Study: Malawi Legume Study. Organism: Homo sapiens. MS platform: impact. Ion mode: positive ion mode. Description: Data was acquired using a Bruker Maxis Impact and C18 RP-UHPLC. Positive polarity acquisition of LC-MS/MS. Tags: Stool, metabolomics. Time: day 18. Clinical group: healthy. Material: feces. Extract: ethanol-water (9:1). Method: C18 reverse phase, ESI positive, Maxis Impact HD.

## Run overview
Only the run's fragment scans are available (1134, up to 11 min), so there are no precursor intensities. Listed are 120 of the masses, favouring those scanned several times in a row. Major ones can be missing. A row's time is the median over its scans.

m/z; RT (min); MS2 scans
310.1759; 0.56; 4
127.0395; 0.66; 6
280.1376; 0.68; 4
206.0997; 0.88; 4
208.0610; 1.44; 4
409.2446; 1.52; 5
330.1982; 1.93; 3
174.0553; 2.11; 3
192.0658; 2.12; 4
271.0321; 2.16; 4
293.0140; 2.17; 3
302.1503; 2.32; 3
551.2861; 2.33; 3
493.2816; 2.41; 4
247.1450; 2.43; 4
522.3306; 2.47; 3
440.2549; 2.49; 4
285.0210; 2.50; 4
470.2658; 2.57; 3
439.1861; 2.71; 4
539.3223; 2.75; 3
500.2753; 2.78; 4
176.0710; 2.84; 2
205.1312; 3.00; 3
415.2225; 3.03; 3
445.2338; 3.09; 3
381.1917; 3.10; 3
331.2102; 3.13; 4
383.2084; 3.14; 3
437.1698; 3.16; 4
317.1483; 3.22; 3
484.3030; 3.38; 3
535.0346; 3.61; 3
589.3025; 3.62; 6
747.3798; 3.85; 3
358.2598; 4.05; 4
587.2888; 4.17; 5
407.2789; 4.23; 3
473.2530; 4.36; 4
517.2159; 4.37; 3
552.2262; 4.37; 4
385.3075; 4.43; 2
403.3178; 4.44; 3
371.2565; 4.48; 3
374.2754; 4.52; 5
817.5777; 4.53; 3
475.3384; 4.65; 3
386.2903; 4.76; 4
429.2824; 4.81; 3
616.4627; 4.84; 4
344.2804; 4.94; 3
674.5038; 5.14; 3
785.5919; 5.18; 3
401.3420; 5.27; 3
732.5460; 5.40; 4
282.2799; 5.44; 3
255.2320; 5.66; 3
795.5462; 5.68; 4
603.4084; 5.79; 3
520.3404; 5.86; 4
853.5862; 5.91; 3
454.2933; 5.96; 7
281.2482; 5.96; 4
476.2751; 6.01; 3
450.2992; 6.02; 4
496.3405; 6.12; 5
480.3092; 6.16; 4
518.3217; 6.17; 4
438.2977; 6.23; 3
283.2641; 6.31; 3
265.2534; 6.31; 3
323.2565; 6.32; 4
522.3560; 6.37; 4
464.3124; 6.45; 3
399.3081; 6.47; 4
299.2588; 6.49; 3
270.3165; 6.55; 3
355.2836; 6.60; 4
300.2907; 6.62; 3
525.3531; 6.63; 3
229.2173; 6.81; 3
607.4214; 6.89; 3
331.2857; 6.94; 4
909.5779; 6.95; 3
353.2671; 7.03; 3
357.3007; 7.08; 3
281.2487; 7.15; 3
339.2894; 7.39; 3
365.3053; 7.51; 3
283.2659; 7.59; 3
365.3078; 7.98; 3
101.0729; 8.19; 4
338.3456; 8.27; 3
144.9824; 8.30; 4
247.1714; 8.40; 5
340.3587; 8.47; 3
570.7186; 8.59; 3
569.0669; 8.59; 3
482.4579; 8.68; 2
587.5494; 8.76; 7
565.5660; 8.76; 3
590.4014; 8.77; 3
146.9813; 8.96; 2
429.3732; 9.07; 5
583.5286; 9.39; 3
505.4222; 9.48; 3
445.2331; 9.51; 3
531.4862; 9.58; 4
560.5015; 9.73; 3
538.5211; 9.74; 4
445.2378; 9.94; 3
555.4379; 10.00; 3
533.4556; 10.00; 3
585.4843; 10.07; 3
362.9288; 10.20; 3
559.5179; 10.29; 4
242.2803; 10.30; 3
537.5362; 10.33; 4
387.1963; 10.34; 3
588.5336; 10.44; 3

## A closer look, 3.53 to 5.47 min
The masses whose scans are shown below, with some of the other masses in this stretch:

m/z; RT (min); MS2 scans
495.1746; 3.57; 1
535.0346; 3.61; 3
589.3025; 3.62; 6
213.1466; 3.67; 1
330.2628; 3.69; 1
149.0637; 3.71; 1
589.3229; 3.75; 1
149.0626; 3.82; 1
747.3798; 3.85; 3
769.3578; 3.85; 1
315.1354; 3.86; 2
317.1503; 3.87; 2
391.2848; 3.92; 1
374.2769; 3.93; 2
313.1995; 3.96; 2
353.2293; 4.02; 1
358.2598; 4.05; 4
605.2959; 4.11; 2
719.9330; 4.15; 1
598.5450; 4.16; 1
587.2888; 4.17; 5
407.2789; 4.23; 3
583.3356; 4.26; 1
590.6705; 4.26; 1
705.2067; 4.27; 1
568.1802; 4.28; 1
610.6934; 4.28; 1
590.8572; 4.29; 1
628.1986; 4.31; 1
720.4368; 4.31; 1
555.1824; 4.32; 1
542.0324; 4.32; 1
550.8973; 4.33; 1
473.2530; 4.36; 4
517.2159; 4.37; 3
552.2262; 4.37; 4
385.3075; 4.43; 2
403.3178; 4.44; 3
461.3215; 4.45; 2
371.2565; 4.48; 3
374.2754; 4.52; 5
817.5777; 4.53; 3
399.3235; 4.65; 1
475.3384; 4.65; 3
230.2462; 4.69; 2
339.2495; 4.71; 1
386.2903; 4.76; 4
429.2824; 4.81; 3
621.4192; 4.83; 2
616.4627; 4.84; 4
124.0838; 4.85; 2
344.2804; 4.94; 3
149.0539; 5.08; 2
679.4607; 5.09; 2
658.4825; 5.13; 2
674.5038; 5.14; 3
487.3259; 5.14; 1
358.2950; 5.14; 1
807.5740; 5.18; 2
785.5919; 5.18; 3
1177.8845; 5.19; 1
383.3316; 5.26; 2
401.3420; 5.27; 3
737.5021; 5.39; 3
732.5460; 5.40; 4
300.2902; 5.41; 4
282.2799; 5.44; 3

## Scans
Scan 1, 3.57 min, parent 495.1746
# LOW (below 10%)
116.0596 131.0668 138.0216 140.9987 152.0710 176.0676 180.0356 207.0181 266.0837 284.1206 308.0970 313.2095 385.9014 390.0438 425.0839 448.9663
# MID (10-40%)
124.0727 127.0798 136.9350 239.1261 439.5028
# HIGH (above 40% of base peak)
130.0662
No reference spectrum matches. Formula: undetermined. Small ions: 130.0662 C9H8N+.

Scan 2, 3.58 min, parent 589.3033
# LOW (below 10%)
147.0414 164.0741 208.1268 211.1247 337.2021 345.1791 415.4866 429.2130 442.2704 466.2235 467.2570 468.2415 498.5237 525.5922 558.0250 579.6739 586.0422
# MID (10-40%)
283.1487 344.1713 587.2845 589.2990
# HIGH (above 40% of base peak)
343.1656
Ion formula probably C33H41N4O6+. Estimated probability 0.64. Class: Tetrapyrroles and derivatives.
Fragment ions:
- 589.2990 C33H41N4O6+ (precursor)
- 466.2235 C27H32NO6+ (C6H9N3 lost)
- 442.2704 C25H36N3O4+ (C8H5NO2 lost)
- 429.2130 C22H29N4O5+ (C11H12O lost)
- 343.1656 C19H23N2O4+
- 283.1487 C22H19+
- 211.1247 C14H15N2+
Possible structures for C33H40N4O6 [M+H]+ (probability):
- C=CC1=C(C)C(CC2=NC(=Cc3[nH]c(CC4NC(=O)C(C)=C4CC)c(C)c3CCC(=O)O)C(CCC(=O)O)=C2C)NC1=O: 39%
- C=CC1=C(C)C(=O)NC1CC1=NC(=Cc2[nH]c(CC3NC(=O)C(CC)=C3C)c(C)c2CCC(=O)O)C(CCC(=O)O)=C1C: 10%
- C=CC1=C(C)C(CC2=C(C)C(CCC(=O)O)C(CC3=NC(CC4NC(=O)C(C)=C4C=C)=C(C)C3CCC(=O)O)=N2)NC1=O: 3%
- other: 48%

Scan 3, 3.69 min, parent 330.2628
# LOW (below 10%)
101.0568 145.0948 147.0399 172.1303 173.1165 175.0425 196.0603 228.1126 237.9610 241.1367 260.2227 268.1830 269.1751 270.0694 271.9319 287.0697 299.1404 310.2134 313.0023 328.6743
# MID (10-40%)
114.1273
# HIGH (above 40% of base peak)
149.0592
Ion formula C18H36NO4+; adduct and structure open. This scan alone may not settle the call. Estimated probability 0.94.
Fragment ions:
- 260.2227 C14H30NO3+ (C4H6O lost)
- 173.1165 C9H17O3+ (C9H19NO lost)
- 149.0592 C9H9O2+
- 114.1273 C7H16N+

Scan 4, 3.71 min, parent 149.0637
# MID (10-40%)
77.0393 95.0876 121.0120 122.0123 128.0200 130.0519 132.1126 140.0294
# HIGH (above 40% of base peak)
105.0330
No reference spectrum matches. Formula: undetermined.

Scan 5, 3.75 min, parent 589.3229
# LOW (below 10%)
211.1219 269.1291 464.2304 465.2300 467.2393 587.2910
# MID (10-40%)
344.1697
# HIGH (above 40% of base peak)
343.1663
Ion formula probably C25H45N6O10+. The call may need more than this one scan. Some main peaks are unassigned, so the spectrum may be mixed.

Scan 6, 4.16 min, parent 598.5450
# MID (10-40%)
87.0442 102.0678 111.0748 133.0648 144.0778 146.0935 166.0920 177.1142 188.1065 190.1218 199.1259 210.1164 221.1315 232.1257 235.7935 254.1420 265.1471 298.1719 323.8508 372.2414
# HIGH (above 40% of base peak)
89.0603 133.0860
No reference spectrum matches. Formula: undetermined. Small ions: 89.0603 C4H9O2+, 87.0442 C4H7O2+.

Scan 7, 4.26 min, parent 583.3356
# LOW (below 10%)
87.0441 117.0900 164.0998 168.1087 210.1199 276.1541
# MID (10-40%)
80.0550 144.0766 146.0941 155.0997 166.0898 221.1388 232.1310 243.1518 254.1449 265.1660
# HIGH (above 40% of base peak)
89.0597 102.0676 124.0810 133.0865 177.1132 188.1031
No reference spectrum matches. Formula: undetermined. Small ions: 133.0865 C6H13O3+, 89.0597 C4H9O2+, 87.0441 C4H7O2+.

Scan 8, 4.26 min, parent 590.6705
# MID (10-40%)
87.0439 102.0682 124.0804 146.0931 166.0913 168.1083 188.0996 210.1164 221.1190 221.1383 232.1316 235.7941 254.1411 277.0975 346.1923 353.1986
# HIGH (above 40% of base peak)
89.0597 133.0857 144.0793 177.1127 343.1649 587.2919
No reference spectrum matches. Formula: undetermined. Small ions: 89.0597 C4H9O2+, 87.0439 C4H7O2+.

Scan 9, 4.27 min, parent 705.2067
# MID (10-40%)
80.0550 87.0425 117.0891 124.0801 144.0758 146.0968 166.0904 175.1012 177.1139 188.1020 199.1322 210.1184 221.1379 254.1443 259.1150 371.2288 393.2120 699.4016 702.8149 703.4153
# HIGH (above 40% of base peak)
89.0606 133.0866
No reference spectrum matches. Formula: undetermined. Small ions: 146.0968 C10H12N+, 144.0758 C5H10N3O2+, 133.0866 C6H13O3+, 89.0606 C4H9O2+.

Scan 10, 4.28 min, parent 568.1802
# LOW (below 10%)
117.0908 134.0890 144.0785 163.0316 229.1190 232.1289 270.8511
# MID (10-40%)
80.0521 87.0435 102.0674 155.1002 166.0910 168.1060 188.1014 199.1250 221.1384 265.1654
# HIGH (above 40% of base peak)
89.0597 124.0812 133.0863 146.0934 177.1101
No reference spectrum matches. Formula: undetermined. Small ions: 89.0597 C4H9O2+, 87.0435 C4H7O2+.

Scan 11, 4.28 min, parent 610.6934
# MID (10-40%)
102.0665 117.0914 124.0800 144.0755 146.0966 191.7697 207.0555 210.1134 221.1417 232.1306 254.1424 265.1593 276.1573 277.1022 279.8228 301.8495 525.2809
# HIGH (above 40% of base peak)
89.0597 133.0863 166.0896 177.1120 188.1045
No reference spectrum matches. Formula: undetermined. Small ions: 146.0966 C10H12N+, 89.0597 C4H9O2+.

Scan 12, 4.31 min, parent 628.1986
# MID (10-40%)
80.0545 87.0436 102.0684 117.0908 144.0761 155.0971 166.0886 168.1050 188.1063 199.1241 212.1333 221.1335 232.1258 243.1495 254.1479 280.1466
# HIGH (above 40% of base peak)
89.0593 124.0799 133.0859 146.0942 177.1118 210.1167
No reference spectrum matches. Formula: undetermined. Small ions: 144.0761 C5H10N3O2+, 89.0593 C4H9O2+, 87.0436 C4H7O2+.

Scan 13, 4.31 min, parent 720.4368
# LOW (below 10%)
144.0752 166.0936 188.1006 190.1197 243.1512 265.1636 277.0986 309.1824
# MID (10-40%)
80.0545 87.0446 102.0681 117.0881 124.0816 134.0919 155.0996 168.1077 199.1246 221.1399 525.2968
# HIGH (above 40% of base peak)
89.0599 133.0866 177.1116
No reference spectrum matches. Formula: undetermined. Small ions: 133.0866 C6H13O3+, 89.0599 C4H9O2+, 87.0446 C4H7O2+.

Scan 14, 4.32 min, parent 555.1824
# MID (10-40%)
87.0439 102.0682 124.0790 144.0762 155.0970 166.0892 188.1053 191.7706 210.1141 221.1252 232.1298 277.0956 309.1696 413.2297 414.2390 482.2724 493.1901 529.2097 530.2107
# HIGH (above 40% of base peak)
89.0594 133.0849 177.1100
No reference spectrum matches. Formula: undetermined. Small ions: 144.0762 C5H10N3O2+, 89.0594 C4H9O2+, 87.0439 C4H7O2+.

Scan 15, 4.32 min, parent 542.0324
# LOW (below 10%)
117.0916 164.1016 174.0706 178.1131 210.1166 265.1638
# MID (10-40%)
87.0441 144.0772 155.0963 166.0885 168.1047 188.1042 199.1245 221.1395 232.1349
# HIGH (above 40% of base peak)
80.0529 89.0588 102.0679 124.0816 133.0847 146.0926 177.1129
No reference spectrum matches. Formula: undetermined. Small ions: 117.0916 C6H13O2+, 89.0588 C4H9O2+, 87.0441 C4H7O2+.

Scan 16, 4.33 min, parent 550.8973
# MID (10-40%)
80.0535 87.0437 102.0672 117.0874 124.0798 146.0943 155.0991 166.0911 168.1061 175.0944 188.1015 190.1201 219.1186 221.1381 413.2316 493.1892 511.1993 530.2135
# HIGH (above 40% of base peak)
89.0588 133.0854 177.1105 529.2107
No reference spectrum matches. Formula: undetermined. Small ions: 89.0588 C4H9O2+, 87.0437 C4H7O2+.

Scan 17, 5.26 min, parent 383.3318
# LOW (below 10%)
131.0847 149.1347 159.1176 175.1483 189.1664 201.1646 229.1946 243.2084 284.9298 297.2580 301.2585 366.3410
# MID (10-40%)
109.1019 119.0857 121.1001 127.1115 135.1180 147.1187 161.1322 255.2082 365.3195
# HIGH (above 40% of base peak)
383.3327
[M+H]+ of C27H42O; best candidate, uncertain: CC(C)C(=O)CCC(C)C1CCC2C3=CC=C4CCCCC4(C)C3CCC21C.

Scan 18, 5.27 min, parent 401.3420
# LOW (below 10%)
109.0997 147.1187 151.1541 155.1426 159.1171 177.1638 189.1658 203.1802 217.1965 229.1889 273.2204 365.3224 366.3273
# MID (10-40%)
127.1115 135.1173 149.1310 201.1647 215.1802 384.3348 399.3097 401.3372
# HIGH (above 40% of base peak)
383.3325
Tentatively 24-oxocholesterol (LMST01010133), CC(C)C(=O)CCC(C)C1CCC2C3CC=C4CC(O)CCC4(C)C3CCC12C or a related isomer (C27H44O2, [M+H]+). Estimated probability 0.56. Class: Steroids and steroid derivatives.
Fragment ions:
- 401.3372 C27H45O2+ (precursor)
- 383.3325 C27H43O+ (H2O lost)
- 365.3224 C27H41+ (2 H2O lost)
- 273.2204 C19H29O+ (C8H16O lost)
- 217.1965 C16H25+ (C11H20O2 lost)
- 215.1802 C16H23+ (C11H22O2 lost)
- 203.1802 C15H23+ (C12H22O2 lost)
- 201.1647 C15H21+
- 177.1638 C13H21+
- 159.1171 C12H15+
- 155.1426 C10H19O+
- 135.1173 C10H15+
- 127.1115 C8H15O+
Possible structures for C27H44O2 [M+H]+ (probability):
- 24-oxocholesterol (LMST01010133), CC(C)C(=O)CCC(C)C1CCC2C3CC=C4CC(O)CCC4(C)C3CCC12C: 26%
- other: 74%

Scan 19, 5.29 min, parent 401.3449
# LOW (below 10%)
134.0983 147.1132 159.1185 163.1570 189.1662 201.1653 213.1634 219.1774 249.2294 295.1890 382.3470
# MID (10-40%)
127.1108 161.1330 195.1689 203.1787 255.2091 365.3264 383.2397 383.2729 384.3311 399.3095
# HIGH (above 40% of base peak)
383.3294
Ion formula C27H45O2+; adduct and structure open. This scan alone may not settle the call. Estimated probability 0.96.
Fragment ions:
- 383.3294 C27H43O+ (H2O lost)
- 213.1634 C16H21+ (C11H24O2 lost)
- 203.1787 C15H23+ (C12H22O2 lost)
- 201.1653 C15H21+
- 161.1330 C12H17+

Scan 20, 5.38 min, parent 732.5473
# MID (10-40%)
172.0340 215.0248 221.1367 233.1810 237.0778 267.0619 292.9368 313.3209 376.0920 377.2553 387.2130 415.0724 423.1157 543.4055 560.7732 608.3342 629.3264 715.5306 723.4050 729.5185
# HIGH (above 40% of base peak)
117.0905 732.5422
Ion formula probably C36H78NO13+. This scan alone may not settle the call.

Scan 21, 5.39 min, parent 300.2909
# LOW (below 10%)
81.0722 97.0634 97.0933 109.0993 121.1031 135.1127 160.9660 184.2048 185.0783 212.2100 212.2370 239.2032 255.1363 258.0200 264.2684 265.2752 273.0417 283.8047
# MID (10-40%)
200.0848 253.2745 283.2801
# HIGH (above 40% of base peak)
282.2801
Likely formula C18H37NO2 ([M+H]+, ion C18H38NO2+). Estimated probability 0.82.
Fragment ions:
- 282.2801 C18H36NO+ (H2O lost)
- 264.2684 C18H34N+ (2 H2O lost)
- 212.2370 C14H30N+ (C4H8O2 lost)

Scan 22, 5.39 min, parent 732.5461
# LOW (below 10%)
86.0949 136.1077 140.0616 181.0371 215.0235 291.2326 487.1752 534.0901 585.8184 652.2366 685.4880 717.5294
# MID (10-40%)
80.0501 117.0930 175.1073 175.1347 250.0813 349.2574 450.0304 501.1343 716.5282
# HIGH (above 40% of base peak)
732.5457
Ion formula probably C36H78NO13+. This scan alone may not settle the call.

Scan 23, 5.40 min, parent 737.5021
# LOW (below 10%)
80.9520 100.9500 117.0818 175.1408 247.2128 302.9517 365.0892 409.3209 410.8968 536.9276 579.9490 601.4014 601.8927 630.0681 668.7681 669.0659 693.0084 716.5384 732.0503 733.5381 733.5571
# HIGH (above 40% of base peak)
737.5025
Ion formula probably C36H74NaO13+. Another ion of the same compound would help confirm this.

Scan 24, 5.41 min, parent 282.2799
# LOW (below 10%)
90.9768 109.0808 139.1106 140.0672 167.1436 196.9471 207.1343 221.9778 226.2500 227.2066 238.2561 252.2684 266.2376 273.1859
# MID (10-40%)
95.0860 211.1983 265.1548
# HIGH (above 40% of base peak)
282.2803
Likely formula C18H35NO ([M+H]+, ion C18H36NO+).

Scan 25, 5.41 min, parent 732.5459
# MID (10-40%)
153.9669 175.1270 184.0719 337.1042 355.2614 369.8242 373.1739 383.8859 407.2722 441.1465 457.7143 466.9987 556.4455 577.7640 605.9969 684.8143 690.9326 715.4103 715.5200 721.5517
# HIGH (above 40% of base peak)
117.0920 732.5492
Ion formula probably C36H78NO13+. This scan alone may not settle the call.

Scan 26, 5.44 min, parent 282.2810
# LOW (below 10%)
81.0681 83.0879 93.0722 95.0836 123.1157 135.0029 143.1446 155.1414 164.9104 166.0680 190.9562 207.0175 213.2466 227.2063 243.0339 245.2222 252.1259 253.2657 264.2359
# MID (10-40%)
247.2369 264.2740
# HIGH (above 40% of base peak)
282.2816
Ion formula C18H36NO+; adduct and structure open. This scan alone may not settle the call.

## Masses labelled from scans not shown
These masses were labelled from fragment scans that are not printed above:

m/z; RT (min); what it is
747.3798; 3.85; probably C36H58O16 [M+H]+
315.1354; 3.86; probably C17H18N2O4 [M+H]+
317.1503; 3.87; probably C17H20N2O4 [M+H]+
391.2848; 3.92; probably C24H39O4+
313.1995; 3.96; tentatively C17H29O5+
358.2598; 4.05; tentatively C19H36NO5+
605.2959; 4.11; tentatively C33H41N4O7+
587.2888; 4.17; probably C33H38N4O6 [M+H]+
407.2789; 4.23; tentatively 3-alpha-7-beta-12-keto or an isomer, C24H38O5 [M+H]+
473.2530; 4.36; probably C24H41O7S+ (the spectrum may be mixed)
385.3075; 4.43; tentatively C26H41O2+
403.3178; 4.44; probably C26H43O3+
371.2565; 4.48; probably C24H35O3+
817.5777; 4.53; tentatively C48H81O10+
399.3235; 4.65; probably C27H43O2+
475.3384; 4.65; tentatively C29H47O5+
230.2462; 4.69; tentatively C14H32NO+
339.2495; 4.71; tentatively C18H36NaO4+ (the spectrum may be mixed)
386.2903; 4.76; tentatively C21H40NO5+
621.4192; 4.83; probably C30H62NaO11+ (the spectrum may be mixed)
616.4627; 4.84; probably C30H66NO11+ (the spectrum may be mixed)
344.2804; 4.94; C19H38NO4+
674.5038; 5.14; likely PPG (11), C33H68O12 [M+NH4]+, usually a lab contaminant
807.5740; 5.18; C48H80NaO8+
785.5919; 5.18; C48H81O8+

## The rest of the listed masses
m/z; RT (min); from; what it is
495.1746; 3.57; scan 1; unlabelled
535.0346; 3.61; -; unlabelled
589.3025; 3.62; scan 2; tentatively C33H41N4O6+
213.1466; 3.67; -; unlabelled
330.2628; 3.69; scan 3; probably C18H36NO4+
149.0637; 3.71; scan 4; unlabelled
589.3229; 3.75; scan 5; tentatively C25H45N6O10+ (the spectrum may be mixed)
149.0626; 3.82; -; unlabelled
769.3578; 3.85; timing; probably [M+Na]+ of the molecule that gives 747.3798 (C36H58O16)
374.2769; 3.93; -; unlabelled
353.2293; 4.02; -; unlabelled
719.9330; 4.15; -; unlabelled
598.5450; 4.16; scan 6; unlabelled
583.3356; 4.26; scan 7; unlabelled
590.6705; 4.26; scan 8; unlabelled
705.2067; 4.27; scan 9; unlabelled
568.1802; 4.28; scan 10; unlabelled
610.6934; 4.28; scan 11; unlabelled
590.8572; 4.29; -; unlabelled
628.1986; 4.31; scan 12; unlabelled
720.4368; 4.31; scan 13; unlabelled
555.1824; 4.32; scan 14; unlabelled
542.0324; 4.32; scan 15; unlabelled
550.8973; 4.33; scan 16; unlabelled
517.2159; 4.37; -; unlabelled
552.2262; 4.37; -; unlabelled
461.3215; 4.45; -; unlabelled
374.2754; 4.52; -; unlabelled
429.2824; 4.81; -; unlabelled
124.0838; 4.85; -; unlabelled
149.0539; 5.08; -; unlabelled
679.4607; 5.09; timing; probably [M+Na]+ of the molecule that gives 674.5038 (likely PPG (11)), usually a lab contaminant
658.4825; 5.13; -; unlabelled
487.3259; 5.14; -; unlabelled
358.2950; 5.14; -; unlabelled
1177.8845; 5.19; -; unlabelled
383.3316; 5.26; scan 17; tentatively CC(C)C(=O)CCC(C)C1CCC2C3=CC=C4CCCCC4(C)C3CCC21C, C27H42O [M+H]+
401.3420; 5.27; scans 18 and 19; tentatively 24-oxocholesterol (LMST01010133) or an isomer, C27H44O2 [M+H]+
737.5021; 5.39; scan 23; tentatively C36H74NaO13+
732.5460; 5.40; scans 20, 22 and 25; tentatively C36H78NO13+
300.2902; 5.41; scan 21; probably C18H37NO2 [M+H]+
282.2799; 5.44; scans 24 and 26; probably C18H35NO [M+H]+

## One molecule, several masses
- At 3.85 min, 2 masses probably come from one molecule, C36H58O16: 747.3798 [M+H]+ and 769.3578 [M+Na]+.
- At 5.14 min, 2 masses probably come from one molecule, likely PPG (11) (C33H68O12), usually a lab contaminant: 674.5038 [M+NH4]+ and 679.4607 [M+Na]+.